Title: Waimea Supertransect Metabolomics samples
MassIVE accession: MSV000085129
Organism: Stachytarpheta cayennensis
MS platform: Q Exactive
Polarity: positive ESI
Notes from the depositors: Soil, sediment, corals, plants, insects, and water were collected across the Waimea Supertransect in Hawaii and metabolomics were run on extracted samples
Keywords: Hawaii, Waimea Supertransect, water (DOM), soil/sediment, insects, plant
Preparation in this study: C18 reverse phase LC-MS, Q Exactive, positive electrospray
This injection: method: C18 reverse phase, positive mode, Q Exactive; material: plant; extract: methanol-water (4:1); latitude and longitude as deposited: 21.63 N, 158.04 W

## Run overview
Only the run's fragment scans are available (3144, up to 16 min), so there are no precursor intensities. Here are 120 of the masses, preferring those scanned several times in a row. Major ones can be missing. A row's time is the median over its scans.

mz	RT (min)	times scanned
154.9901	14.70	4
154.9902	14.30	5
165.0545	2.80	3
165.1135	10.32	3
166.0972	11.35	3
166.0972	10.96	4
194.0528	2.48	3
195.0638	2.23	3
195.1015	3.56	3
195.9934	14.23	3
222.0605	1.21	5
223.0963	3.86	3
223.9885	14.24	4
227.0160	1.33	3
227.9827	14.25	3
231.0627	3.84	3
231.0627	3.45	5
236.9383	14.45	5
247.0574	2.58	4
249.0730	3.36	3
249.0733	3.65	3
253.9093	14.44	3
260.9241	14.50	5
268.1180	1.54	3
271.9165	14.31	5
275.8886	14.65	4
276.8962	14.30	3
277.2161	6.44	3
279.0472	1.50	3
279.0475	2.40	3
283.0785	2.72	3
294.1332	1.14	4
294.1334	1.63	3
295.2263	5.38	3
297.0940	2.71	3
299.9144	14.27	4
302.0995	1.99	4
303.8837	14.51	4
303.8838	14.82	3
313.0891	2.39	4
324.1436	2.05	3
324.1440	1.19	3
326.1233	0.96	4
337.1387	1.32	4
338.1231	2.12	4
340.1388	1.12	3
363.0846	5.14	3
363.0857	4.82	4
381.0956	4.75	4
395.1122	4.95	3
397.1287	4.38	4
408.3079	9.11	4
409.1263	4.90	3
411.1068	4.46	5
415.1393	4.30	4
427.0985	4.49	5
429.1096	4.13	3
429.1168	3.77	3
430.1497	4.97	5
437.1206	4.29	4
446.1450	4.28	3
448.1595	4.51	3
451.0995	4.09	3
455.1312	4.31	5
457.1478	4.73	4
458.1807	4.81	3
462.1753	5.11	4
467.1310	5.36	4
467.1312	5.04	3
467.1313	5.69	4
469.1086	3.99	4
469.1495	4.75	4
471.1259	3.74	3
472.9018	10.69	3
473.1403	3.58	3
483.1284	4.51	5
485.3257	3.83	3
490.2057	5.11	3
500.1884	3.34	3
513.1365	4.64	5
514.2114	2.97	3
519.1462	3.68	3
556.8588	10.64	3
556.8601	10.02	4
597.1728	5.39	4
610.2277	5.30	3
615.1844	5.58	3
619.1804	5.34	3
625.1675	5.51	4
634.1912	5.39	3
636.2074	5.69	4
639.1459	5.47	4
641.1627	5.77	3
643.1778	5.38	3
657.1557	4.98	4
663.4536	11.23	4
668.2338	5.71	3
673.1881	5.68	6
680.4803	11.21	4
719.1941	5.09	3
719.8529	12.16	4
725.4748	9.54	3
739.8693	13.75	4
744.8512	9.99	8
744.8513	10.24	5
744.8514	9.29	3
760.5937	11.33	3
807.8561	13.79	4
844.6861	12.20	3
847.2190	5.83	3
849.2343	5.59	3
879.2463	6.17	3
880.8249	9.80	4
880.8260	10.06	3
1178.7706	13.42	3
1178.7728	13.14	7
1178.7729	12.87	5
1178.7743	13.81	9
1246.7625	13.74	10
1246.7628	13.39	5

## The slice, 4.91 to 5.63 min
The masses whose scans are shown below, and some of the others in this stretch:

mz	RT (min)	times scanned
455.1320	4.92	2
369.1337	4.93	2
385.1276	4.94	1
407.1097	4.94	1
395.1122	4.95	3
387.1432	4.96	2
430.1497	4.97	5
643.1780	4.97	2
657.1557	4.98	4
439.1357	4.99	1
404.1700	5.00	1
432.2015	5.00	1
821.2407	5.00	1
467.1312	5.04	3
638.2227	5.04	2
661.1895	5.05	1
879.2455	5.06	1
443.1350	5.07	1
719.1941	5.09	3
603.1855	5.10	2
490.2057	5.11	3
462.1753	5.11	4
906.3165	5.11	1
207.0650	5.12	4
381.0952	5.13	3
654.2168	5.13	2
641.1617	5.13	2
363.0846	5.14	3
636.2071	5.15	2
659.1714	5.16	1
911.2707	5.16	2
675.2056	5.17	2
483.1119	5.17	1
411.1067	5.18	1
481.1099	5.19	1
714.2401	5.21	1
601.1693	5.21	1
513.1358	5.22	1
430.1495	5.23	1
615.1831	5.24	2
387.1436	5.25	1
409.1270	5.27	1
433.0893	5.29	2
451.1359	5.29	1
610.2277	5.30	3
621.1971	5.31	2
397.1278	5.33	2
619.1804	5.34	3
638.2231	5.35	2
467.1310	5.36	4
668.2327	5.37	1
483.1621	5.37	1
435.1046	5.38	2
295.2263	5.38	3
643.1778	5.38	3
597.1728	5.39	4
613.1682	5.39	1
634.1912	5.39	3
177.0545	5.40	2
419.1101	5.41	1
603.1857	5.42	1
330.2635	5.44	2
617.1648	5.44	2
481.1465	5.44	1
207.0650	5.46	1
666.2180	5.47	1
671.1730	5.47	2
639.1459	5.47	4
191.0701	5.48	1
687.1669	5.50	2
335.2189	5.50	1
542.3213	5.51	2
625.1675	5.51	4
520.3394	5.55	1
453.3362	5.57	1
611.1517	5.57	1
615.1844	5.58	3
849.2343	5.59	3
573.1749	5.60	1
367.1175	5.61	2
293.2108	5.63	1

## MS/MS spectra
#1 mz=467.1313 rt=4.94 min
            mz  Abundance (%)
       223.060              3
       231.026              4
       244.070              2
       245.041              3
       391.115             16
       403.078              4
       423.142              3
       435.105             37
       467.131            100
Likely formula C23H24O9 ([M+Na]+, ion C23H24NaO9+). Confidence 0.98.
Assigned peaks: m/z 223.060 C11H11O5+; m/z 231.026 C10H8NaO5+; m/z 391.115 C21H20NaO6+; m/z 423.142 C22H24NaO7+; m/z 435.105 C22H20NaO8+; m/z 467.131 precursor

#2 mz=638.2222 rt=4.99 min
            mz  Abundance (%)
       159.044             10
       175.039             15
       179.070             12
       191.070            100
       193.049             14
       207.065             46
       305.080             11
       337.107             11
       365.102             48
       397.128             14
Likely formula C33H32O12 ([M+NH4]+, ion C33H36NO12+). Confidence 0.88.
Assigned peaks: m/z 159.044 C10H7O2+; m/z 175.039 C10H7O3+; m/z 179.070 C10H11O3+; m/z 191.070 C11H11O3+; m/z 193.049 C10H9O4+; m/z 207.065 C11H11O4+; m/z 305.080 C19H13O4+; m/z 337.107 C20H17O5+; m/z 365.102 C21H17O6+; m/z 397.128 C22H21O7+

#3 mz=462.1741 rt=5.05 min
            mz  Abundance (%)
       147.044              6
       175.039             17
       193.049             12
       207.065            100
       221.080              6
Elutes with scan 1, and the two masses fit one molecule, C23H24O9, as [M+Na]+ there and [M+NH4]+ here. That would make the ion C23H28NO9+.
Assigned peaks: m/z 147.044 C9H7O2+; m/z 175.039 C10H7O3+; m/z 193.049 C10H9O4+; m/z 207.065 C11H11O4+; m/z 221.080 C12H13O4+

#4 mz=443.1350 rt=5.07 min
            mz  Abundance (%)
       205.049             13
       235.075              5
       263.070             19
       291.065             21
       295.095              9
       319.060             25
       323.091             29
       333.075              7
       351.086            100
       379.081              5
Candidate ion formulas, none certain: C24H19N4O5+ 0.56. Under C24H19N4O5+: fragments: 323.091 C19H15O5+, 263.070 C17H11O3+, 205.049 C11H9O4+.

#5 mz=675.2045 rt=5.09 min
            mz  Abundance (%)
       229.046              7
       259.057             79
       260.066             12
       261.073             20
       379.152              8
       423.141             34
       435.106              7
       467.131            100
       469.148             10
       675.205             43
Likely formula C34H36O13 ([M+Na]+, ion C34H36NaO13+). Confidence 0.88.
Assigned peaks: m/z 259.057 C12H12NaO5+; m/z 260.066 C12H13NaO5+•; m/z 261.073 C12H14NaO5+; m/z 379.152 C21H24NaO5+; m/z 423.141 C22H24NaO7+; m/z 435.106 C22H20NaO8+; m/z 467.131 C23H24NaO9+; m/z 469.148 C23H26NaO9+; m/z 675.205 precursor

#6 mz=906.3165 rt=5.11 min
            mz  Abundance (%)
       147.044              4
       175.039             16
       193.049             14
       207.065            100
Best ion formula, uncertain: C46H52NO18+. Another ion of the same compound would help confirm this. Confidence 0.79.
Assigned peaks: m/z 147.044 C9H7O2+; m/z 175.039 C10H7O3+; m/z 193.049 C10H9O4+; m/z 207.065 C11H11O4+

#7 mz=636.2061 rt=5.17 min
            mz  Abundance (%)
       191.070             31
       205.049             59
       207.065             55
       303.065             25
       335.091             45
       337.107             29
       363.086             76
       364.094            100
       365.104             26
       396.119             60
Best ion formula, uncertain: C33H34NO12+. A better scan would help confirm this. Confidence 0.76.
Assigned peaks: m/z 191.070 C11H11O3+; m/z 205.049 C11H9O4+; m/z 207.065 C11H11O4+; m/z 303.065 C19H11O4+; m/z 335.091 C20H15O5+; m/z 337.107 C20H17O5+; m/z 364.094 C21H16O6+•; m/z 365.104 C24H15NO3+•

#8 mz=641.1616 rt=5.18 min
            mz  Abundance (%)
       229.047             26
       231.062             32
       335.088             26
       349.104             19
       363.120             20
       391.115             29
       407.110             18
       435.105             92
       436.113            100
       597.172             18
Best ion formula, uncertain: C33H30NaO12+. Another ion of the same compound would help confirm this. Confidence 0.71.
Assigned peaks: m/z 229.047 C11H10NaO4+; m/z 231.062 C11H12NaO4+; m/z 335.088 C18H16NaO5+; m/z 349.104 C19H18NaO5+; m/z 363.120 C20H20NaO5+; m/z 391.115 C21H20NaO6+; m/z 407.110 C21H20NaO7+; m/z 435.105 C22H20NaO8+; m/z 436.113 C22H21NaO8+•

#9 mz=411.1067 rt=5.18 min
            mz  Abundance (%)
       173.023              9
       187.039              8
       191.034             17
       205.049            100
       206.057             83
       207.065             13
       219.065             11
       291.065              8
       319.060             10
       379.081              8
Best ion formula, uncertain: C22H19O8+. Confidence 0.52.
Assigned peaks: m/z 187.039 C11H7O3+; m/z 191.034 C10H7O4+; m/z 205.049 C11H9O4+; m/z 206.057 C11H10O4+•; m/z 207.065 C11H11O4+; m/z 219.065 C12H11O4+; m/z 319.060 C19H11O5+; m/z 379.081 C21H15O7+

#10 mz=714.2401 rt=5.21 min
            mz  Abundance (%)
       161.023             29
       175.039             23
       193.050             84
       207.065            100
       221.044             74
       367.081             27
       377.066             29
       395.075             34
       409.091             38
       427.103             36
Likely formula C35H36O15 ([M+NH4]+, ion C35H40NO15+). Confidence 0.89.
Assigned peaks: m/z 161.023 C9H5O3+; m/z 175.039 C10H7O3+; m/z 193.050 C10H9O4+; m/z 207.065 C11H11O4+; m/z 221.044 C11H9O5+; m/z 367.081 C20H15O7+; m/z 377.066 C21H13O7+; m/z 427.103 C22H19O9+

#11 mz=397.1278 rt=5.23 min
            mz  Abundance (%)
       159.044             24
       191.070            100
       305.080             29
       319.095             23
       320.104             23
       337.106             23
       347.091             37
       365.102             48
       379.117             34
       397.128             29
Composition C22H21O7+; not identified further. Possibly formed in the source. Confidence 1.00.
Assigned peaks: m/z 159.044 C10H7O2+; m/z 191.070 C11H11O3+; m/z 305.080 C19H13O4+; m/z 320.104 C20H16O4+•; m/z 347.091 C21H15O5+; m/z 365.102 C21H17O6+; m/z 379.117 C22H19O6+; m/z 397.128 precursor

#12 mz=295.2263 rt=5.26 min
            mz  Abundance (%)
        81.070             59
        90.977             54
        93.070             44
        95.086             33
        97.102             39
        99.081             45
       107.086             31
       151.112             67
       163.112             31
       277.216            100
Composition C18H31O3+; not identified further. Confidence 1.00.
Assigned peaks: m/z 81.070 C6H9+; m/z 93.070 C7H9+; m/z 95.086 C7H11+; m/z 97.102 C7H13+; m/z 99.081 C6H11O+; m/z 107.086 C8H11+; m/z 151.112 C10H15O+; m/z 163.112 C11H15O+; m/z 277.216 C18H29O2+

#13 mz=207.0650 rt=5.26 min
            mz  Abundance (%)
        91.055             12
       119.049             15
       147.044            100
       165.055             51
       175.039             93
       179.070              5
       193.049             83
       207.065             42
Composition C11H11O4+; not identified further. Confidence 1.00.
Assigned peaks: m/z 91.055 C7H7+; m/z 119.049 C8H7O+; m/z 147.044 C9H7O2+; m/z 165.055 C9H9O3+; m/z 175.039 C10H7O3+; m/z 179.070 C10H11O3+; m/z 193.049 C10H9O4+; m/z 207.065 precursor

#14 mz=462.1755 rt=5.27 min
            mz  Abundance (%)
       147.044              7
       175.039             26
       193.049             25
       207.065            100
This mass peaks at the same time as that of scan 1, and the two masses fit one molecule, C23H24O9, as [M+Na]+ there and [M+NH4]+ here. That would make the ion C23H28NO9+.
Assigned peaks: m/z 147.044 C9H7O2+; m/z 175.039 C10H7O3+; m/z 193.049 C10H9O4+; m/z 207.065 C11H11O4+

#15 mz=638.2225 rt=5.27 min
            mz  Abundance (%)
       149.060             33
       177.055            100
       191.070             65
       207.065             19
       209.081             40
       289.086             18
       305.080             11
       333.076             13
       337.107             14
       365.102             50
Likely formula C33H32O12 ([M+NH4]+, ion C33H36NO12+). Confidence 0.91.
Assigned peaks: m/z 149.060 C9H9O2+; m/z 177.055 C10H9O3+; m/z 191.070 C11H11O3+; m/z 207.065 C11H11O4+; m/z 209.081 C11H13O4+; m/z 289.086 C19H13O3+; m/z 305.080 C19H13O4+; m/z 333.076 C20H13O5+; m/z 337.107 C20H17O5+; m/z 365.102 C21H17O6+

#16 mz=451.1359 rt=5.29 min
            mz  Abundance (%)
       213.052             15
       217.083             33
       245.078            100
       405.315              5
Likely formula C23H24O8 ([M+Na]+, ion C23H24NaO8+). Confidence 0.85.
Assigned peaks: m/z 213.052 C11H10NaO3+; m/z 217.083 C11H14NaO3+; m/z 245.078 C12H14NaO4+

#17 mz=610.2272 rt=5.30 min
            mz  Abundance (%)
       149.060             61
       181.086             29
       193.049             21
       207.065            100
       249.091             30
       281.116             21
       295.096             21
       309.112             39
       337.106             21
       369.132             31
Likely formula C32H32O11 ([M+NH4]+, ion C32H36NO11+). Confidence 0.76.
Assigned peaks: m/z 149.060 C9H9O2+; m/z 181.086 C10H13O3+; m/z 193.049 C10H9O4+; m/z 207.065 C11H11O4+; m/z 249.091 C17H13O2+; m/z 309.112 C19H17O4+; m/z 337.106 C20H17O5+

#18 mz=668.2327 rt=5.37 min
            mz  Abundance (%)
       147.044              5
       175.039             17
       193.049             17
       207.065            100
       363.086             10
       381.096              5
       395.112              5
Best ion formula, uncertain: C34H38NO13+. Confidence 0.70.
Assigned peaks: m/z 147.044 C9H7O2+; m/z 175.039 C10H7O3+; m/z 193.049 C10H9O4+; m/z 207.065 C11H11O4+; m/z 363.086 C21H15O6+; m/z 381.096 C21H17O7+; m/z 395.112 C22H19O7+

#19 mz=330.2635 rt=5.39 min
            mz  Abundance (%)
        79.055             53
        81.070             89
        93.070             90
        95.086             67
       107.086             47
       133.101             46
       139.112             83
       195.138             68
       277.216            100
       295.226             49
Likely formula C18H32O4 ([M+NH4]+, ion C18H36NO4+). Confidence 0.95.
Assigned peaks: m/z 79.055 C6H7+; m/z 81.070 C6H9+; m/z 93.070 C7H9+; m/z 95.086 C7H11+; m/z 107.086 C8H11+; m/z 133.101 C10H13+; m/z 139.112 C9H15O+; m/z 277.216 C18H29O2+; m/z 295.226 C18H31O3+

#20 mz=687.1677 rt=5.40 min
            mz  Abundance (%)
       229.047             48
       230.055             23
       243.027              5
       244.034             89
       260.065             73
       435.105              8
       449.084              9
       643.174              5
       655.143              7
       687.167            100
Likely formula C34H32O14 ([M+Na]+, ion C34H32NaO14+). Confidence 0.79.
Assigned peaks: m/z 229.047 C11H10NaO4+; m/z 230.055 C11H11NaO4+•; m/z 243.027 C11H8NaO5+; m/z 244.034 C11H9NaO5+•; m/z 260.065 C12H13NaO5+•; m/z 435.105 C22H20NaO8+; m/z 449.084 C22H18NaO9+; m/z 655.143 C33H28NaO13+; m/z 687.167 precursor

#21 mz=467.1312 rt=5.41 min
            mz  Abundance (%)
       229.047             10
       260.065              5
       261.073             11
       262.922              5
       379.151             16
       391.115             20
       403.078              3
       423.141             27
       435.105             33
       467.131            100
Likely formula C23H24O9 ([M+Na]+, ion C23H24NaO9+). Confidence 0.97.
Assigned peaks: m/z 229.047 C11H10NaO4+; m/z 261.073 C12H14NaO5+; m/z 379.151 C21H24NaO5+; m/z 391.115 C21H20NaO6+; m/z 423.141 C22H24NaO7+; m/z 435.105 C22H20NaO8+; m/z 467.131 precursor

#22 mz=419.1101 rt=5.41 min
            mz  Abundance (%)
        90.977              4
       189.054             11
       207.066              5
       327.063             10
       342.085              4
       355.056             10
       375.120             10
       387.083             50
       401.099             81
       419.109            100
Likely formula C22H20O7 ([M+Na]+, ion C22H20NaO7+). Confidence 0.82.
Assigned peaks: m/z 189.054 C11H9O3+; m/z 207.066 C11H11O4+; m/z 327.063 C19H12NaO4+; m/z 375.120 C21H20NaO5+; m/z 387.083 C21H16NaO6+; m/z 401.099 C22H18NaO6+; m/z 419.109 precursor

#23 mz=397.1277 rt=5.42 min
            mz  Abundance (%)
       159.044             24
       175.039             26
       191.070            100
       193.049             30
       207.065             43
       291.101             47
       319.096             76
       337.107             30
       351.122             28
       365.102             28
Composition C22H21O7+; not identified further. Confidence 0.97.
Assigned peaks: m/z 159.044 C10H7O2+; m/z 175.039 C10H7O3+; m/z 191.070 C11H11O3+; m/z 193.049 C10H9O4+; m/z 207.065 C11H11O4+; m/z 291.101 C19H15O3+; m/z 319.096 C20H15O4+; m/z 337.107 C20H17O5+; m/z 351.122 C21H19O5+; m/z 365.102 C21H17O6+
Candidates for C22H20O7 [M+H]+, with the chance of each: 0.13 Preussomerin YT2, COC1CCC23Oc4cccc5c4C(Oc4ccc(O)c1c42)(O3)C(OC)CC5=O; 0.03 COC(=O)C1=COC2OC3C(=Cc4ccc(C)c(OC)c4)C(=O)OC34C=CC1C24; 0.84 something else

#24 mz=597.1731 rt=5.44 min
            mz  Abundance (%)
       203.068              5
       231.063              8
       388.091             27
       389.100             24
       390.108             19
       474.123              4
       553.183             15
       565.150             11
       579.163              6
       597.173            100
Best ion formula, uncertain: C32H30NaO10+. Another ion of the same compound would help confirm this. Confidence 0.68.
Assigned peaks: m/z 203.068 C10H12NaO3+; m/z 231.063 C11H12NaO4+; m/z 388.091 C21H17NaO6+•; m/z 389.100 C21H18NaO6+; m/z 390.108 C21H19NaO6+•; m/z 553.183 C31H30NaO8+; m/z 565.150 C31H26NaO9+; m/z 579.163 C32H28NaO9+; m/z 597.173 precursor

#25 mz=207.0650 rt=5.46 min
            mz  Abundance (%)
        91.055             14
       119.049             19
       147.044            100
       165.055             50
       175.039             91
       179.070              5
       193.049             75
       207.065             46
Composition C11H11O4+; not identified further. Confidence 1.00.
Assigned peaks: m/z 91.055 C7H7+; m/z 119.049 C8H7O+; m/z 147.044 C9H7O2+; m/z 165.055 C9H9O3+; m/z 175.039 C10H7O3+; m/z 179.070 C10H11O3+; m/z 193.049 C10H9O4+; m/z 207.065 precursor

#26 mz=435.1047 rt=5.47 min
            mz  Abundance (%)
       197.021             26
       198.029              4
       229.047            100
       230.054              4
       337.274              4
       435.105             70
Composition C22H20NaO8+; not identified further. Confidence 0.96.
Assigned peaks: m/z 197.021 C10H6NaO3+; m/z 229.047 C11H10NaO4+; m/z 435.105 precursor

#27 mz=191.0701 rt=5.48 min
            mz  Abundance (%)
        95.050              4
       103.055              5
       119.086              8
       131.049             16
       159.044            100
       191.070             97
Composition C11H11O3+; not identified further. Confidence 1.00.
Assigned peaks: m/z 95.050 C6H7O+; m/z 103.055 C8H7+; m/z 119.086 C9H11+; m/z 131.049 C9H7O+; m/z 159.044 C10H7O2+; m/z 191.070 precursor

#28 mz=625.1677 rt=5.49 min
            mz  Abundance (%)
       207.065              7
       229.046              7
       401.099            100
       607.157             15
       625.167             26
Best ion formula, uncertain: C33H30NaO11+. Another ion of the same compound would help confirm this. Confidence 0.78.
Assigned peaks: m/z 207.065 C11H11O4+; m/z 401.099 C22H18NaO6+; m/z 607.157 C33H28NaO10+; m/z 625.167 precursor

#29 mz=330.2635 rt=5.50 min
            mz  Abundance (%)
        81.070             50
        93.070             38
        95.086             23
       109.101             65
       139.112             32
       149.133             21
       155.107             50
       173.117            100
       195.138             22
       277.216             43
Likely formula C18H32O4 ([M+NH4]+, ion C18H36NO4+). Confidence 0.95.
Assigned peaks: m/z 81.070 C6H9+; m/z 93.070 C7H9+; m/z 95.086 C7H11+; m/z 109.101 C8H13+; m/z 139.112 C9H15O+; m/z 149.133 C11H17+; m/z 155.107 C9H15O2+; m/z 173.117 C9H17O3+; m/z 277.216 C18H29O2+

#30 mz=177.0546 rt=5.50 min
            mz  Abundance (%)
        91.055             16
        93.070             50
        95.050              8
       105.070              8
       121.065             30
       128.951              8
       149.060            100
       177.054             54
Composition C10H9O3+; not identified further. Confidence 1.00. Likely class: Benzofurans. Possibly formed in the source.
Assigned peaks: m/z 91.055 C7H7+; m/z 93.070 C7H9+; m/z 95.050 C6H7O+; m/z 105.070 C8H9+; m/z 121.065 C8H9O+; m/z 149.060 C9H9O2+; m/z 177.054 precursor

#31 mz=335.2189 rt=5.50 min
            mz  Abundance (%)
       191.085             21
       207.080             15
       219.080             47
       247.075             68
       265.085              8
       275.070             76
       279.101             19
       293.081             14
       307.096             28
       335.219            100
Comes out with scan 19, and the two masses fit one molecule, C18H32O4, as [M+NH4]+ there and [M+Na]+ here. The ion is then C18H32NaO4+.

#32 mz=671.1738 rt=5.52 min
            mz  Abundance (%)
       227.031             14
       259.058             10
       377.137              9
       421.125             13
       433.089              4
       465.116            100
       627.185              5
Likely formula C34H32O13 ([M+Na]+, ion C34H32NaO13+). Confidence 0.73.
Assigned peaks: m/z 227.031 C11H8NaO4+; m/z 259.058 C12H12NaO5+; m/z 377.137 C21H22NaO5+; m/z 433.089 C22H18NaO8+; m/z 465.116 C23H22NaO9+; m/z 627.185 C33H32NaO11+

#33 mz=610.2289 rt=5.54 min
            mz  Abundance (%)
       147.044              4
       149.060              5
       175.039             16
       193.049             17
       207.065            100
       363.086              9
Best ion formula, uncertain: C32H36NO11+. Confidence 0.80.
Assigned peaks: m/z 147.044 C9H7O2+; m/z 149.060 C9H9O2+; m/z 175.039 C10H7O3+; m/z 193.049 C10H9O4+; m/z 207.065 C11H11O4+; m/z 363.086 C21H15O6+

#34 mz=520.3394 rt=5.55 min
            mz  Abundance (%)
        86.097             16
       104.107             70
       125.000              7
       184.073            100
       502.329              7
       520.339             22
[M+H]+ of LPC 18:2, C26H50NO7P (rule-based lipid annotation). The chain is known only by its carbons and double bonds.
Assigned peaks: m/z 86.097 C5H12N+; m/z 104.107 C5H14NO+; m/z 125.000 C2H6O4P+; m/z 184.073 C5H15NO4P+; m/z 502.329 C26H49NO6P+; m/z 520.339 precursor

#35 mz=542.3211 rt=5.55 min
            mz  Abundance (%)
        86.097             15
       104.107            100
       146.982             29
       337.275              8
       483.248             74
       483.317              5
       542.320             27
Appears at about the same time as scan 34, and together they fit one molecule, C26H50NO7P, as [M+H]+ there and [M+Na]+ here. So this ion is probably C26H50NNaO7P+.
Assigned peaks: m/z 86.097 C5H12N+; m/z 104.107 C5H14NO+; m/z 146.982 C2H5NaO4P+; m/z 337.275 C21H37O3+; m/z 483.248 C23H41NaO7P+; m/z 542.320 precursor

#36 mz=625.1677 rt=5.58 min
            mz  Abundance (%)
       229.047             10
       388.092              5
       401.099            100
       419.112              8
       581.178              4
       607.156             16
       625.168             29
Best ion formula, uncertain: C33H30NaO11+. Another ion of the same compound would help confirm this. Confidence 0.64.
Assigned peaks: m/z 229.047 C11H10NaO4+; m/z 401.099 C22H18NaO6+; m/z 419.112 C22H20NaO7+; m/z 581.178 C32H30NaO9+; m/z 625.168 precursor

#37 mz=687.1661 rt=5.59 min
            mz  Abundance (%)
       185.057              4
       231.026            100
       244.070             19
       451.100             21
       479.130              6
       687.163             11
Candidate ion formulas, none certain: C27H37NaO17P+ 0.52; C22H41O20P2+ 0.18. Top candidate: [M+Na]+ of C27H37O17P.

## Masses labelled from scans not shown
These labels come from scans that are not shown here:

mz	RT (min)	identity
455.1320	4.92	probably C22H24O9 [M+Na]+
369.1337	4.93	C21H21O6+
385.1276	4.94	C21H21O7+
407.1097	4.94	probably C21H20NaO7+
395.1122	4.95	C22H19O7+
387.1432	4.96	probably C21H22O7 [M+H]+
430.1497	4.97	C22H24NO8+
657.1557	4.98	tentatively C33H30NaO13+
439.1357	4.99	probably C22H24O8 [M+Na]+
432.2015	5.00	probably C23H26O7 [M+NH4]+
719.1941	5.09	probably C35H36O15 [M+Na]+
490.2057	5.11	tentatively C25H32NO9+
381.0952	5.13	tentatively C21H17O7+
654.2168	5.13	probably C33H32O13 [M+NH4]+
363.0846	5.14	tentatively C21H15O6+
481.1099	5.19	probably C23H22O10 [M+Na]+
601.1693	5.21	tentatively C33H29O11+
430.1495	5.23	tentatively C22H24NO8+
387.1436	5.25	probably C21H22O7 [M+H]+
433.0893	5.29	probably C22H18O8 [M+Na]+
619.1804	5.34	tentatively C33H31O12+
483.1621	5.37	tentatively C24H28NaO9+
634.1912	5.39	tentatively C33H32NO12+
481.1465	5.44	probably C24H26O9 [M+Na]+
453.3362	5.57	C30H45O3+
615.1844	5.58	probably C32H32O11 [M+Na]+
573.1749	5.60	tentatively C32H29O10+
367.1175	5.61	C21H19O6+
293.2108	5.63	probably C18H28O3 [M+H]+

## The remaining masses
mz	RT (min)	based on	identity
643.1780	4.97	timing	probably [M+Na]+ of the molecule that gives 638.2227 (C33H32O12)
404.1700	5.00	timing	probably [M+NH4]+ of the molecule that gives 387.1432 (C21H22O7)
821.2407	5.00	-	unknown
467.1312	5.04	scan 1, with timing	probably [M+Na]+ of the molecule that gives 462.1753 (C23H24O9)
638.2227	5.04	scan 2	probably C33H32O12 [M+NH4]+
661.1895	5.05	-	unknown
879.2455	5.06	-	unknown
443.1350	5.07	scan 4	unknown
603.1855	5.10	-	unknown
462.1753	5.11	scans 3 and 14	probably C23H24O9 [M+NH4]+
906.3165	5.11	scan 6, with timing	probably [2M+NH4]+ of the molecule that gives 462.1753 (C23H24O9)
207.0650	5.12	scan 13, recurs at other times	C11H11O4+ (perhaps background, or a peak's tail)
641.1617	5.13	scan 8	tentatively C33H30NaO12+
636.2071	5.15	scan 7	tentatively C33H34NO12+
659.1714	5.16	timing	probably [M+Na]+ of the molecule that gives 654.2168 (C33H32O13)
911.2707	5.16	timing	probably [2M+Na]+ of the molecule that gives 462.1753 (C23H24O9)
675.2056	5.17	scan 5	probably C34H36O13 [M+Na]+
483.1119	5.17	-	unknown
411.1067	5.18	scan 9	tentatively C22H19O8+
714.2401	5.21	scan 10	probably C35H36O15 [M+NH4]+
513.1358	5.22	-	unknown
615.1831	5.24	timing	probably [M+Na]+ of the molecule that gives 610.2277 (C32H32O11)
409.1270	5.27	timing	probably [M+Na]+ of the molecule that gives 387.1436 (C21H22O7)
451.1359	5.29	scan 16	probably C23H24O8 [M+Na]+
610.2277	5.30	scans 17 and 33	probably C32H32O11 [M+NH4]+
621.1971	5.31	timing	probably [M+H]+ of the molecule that gives 638.2231 (C33H32O12)
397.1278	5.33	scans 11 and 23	C22H21O7+
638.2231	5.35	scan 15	probably C33H32O12 [M+NH4]+
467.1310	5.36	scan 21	probably C23H24O9 [M+Na]+
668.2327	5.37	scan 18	tentatively C34H38NO13+
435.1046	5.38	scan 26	C22H20NaO8+
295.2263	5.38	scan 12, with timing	probably [M+H-H2O]+ of the molecule that gives 330.2635 (C18H32O4)
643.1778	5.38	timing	probably [M+Na]+ of the molecule that gives 638.2231 (C33H32O12)
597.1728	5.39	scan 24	tentatively C32H30NaO10+
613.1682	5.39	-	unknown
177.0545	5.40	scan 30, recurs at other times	C10H9O3+ (perhaps background, or a peak's tail)
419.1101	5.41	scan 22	probably C22H20O7 [M+Na]+
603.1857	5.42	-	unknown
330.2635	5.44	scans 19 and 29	probably C18H32O4 [M+NH4]+
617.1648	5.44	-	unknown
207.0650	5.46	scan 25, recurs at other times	C11H11O4+ (perhaps background, or a peak's tail)
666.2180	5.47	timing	probably [M+NH4]+ of the molecule that gives 671.1730 (C34H32O13)
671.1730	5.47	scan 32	probably C34H32O13 [M+Na]+
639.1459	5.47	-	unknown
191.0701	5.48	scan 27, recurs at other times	C11H11O3+ (perhaps background, or a peak's tail)
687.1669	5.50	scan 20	probably C34H32O14 [M+Na]+
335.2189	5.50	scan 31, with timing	probably [M+Na]+ of the molecule that gives 330.2635 (C18H32O4)
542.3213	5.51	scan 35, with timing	probably [M+Na]+ of the molecule that gives 520.3394 (LPC 18:2)
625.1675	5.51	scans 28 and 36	tentatively C33H30NaO11+
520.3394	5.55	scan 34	LPC 18:2, C26H50NO7P [M+H]+
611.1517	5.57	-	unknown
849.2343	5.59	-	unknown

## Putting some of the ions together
- At 4.96 min, 2 masses probably come from one molecule, C21H22O7: 387.1432 [M+H]+ and 404.1700 [M+NH4]+.
- At 5.04 min, 2 masses probably come from one molecule, C33H32O12: 638.2227 [M+NH4]+ and 643.1780 [M+Na]+.
- At 5.11 min, 4 masses probably come from one molecule, C23H24O9: 462.1753 [M+NH4]+, 467.1312 [M+Na]+, 911.2707 [2M+Na]+ and 906.3165 [2M+NH4]+.
- At 5.13 min, 2 masses probably come from one molecule, C33H32O13: 654.2168 [M+NH4]+ and 659.1714 [M+Na]+.
- At 5.25 min, 2 masses probably come from one molecule, C21H22O7: 387.1436 [M+H]+ and 409.1270 [M+Na]+.
- At 5.30 min, 2 masses probably come from one molecule, C32H32O11: 610.2277 [M+NH4]+ and 615.1831 [M+Na]+.
- At 5.35 min, 3 masses probably come from one molecule, C33H32O12: 638.2231 [M+NH4]+, 621.1971 [M+H]+ and 643.1778 [M+Na]+.
- At 5.44 min, 3 masses probably come from one molecule, C18H32O4: 330.2635 [M+NH4]+, 335.2189 [M+Na]+ and 295.2263 [M+H-H2O]+.
- At 5.47 min, 2 masses probably come from one molecule, C34H32O13: 671.1730 [M+Na]+ and 666.2180 [M+NH4]+.
- At 5.55 min, 2 masses probably come from one molecule, LPC 18:2 (C26H50NO7P): 520.3394 [M+H]+ and 542.3213 [M+Na]+.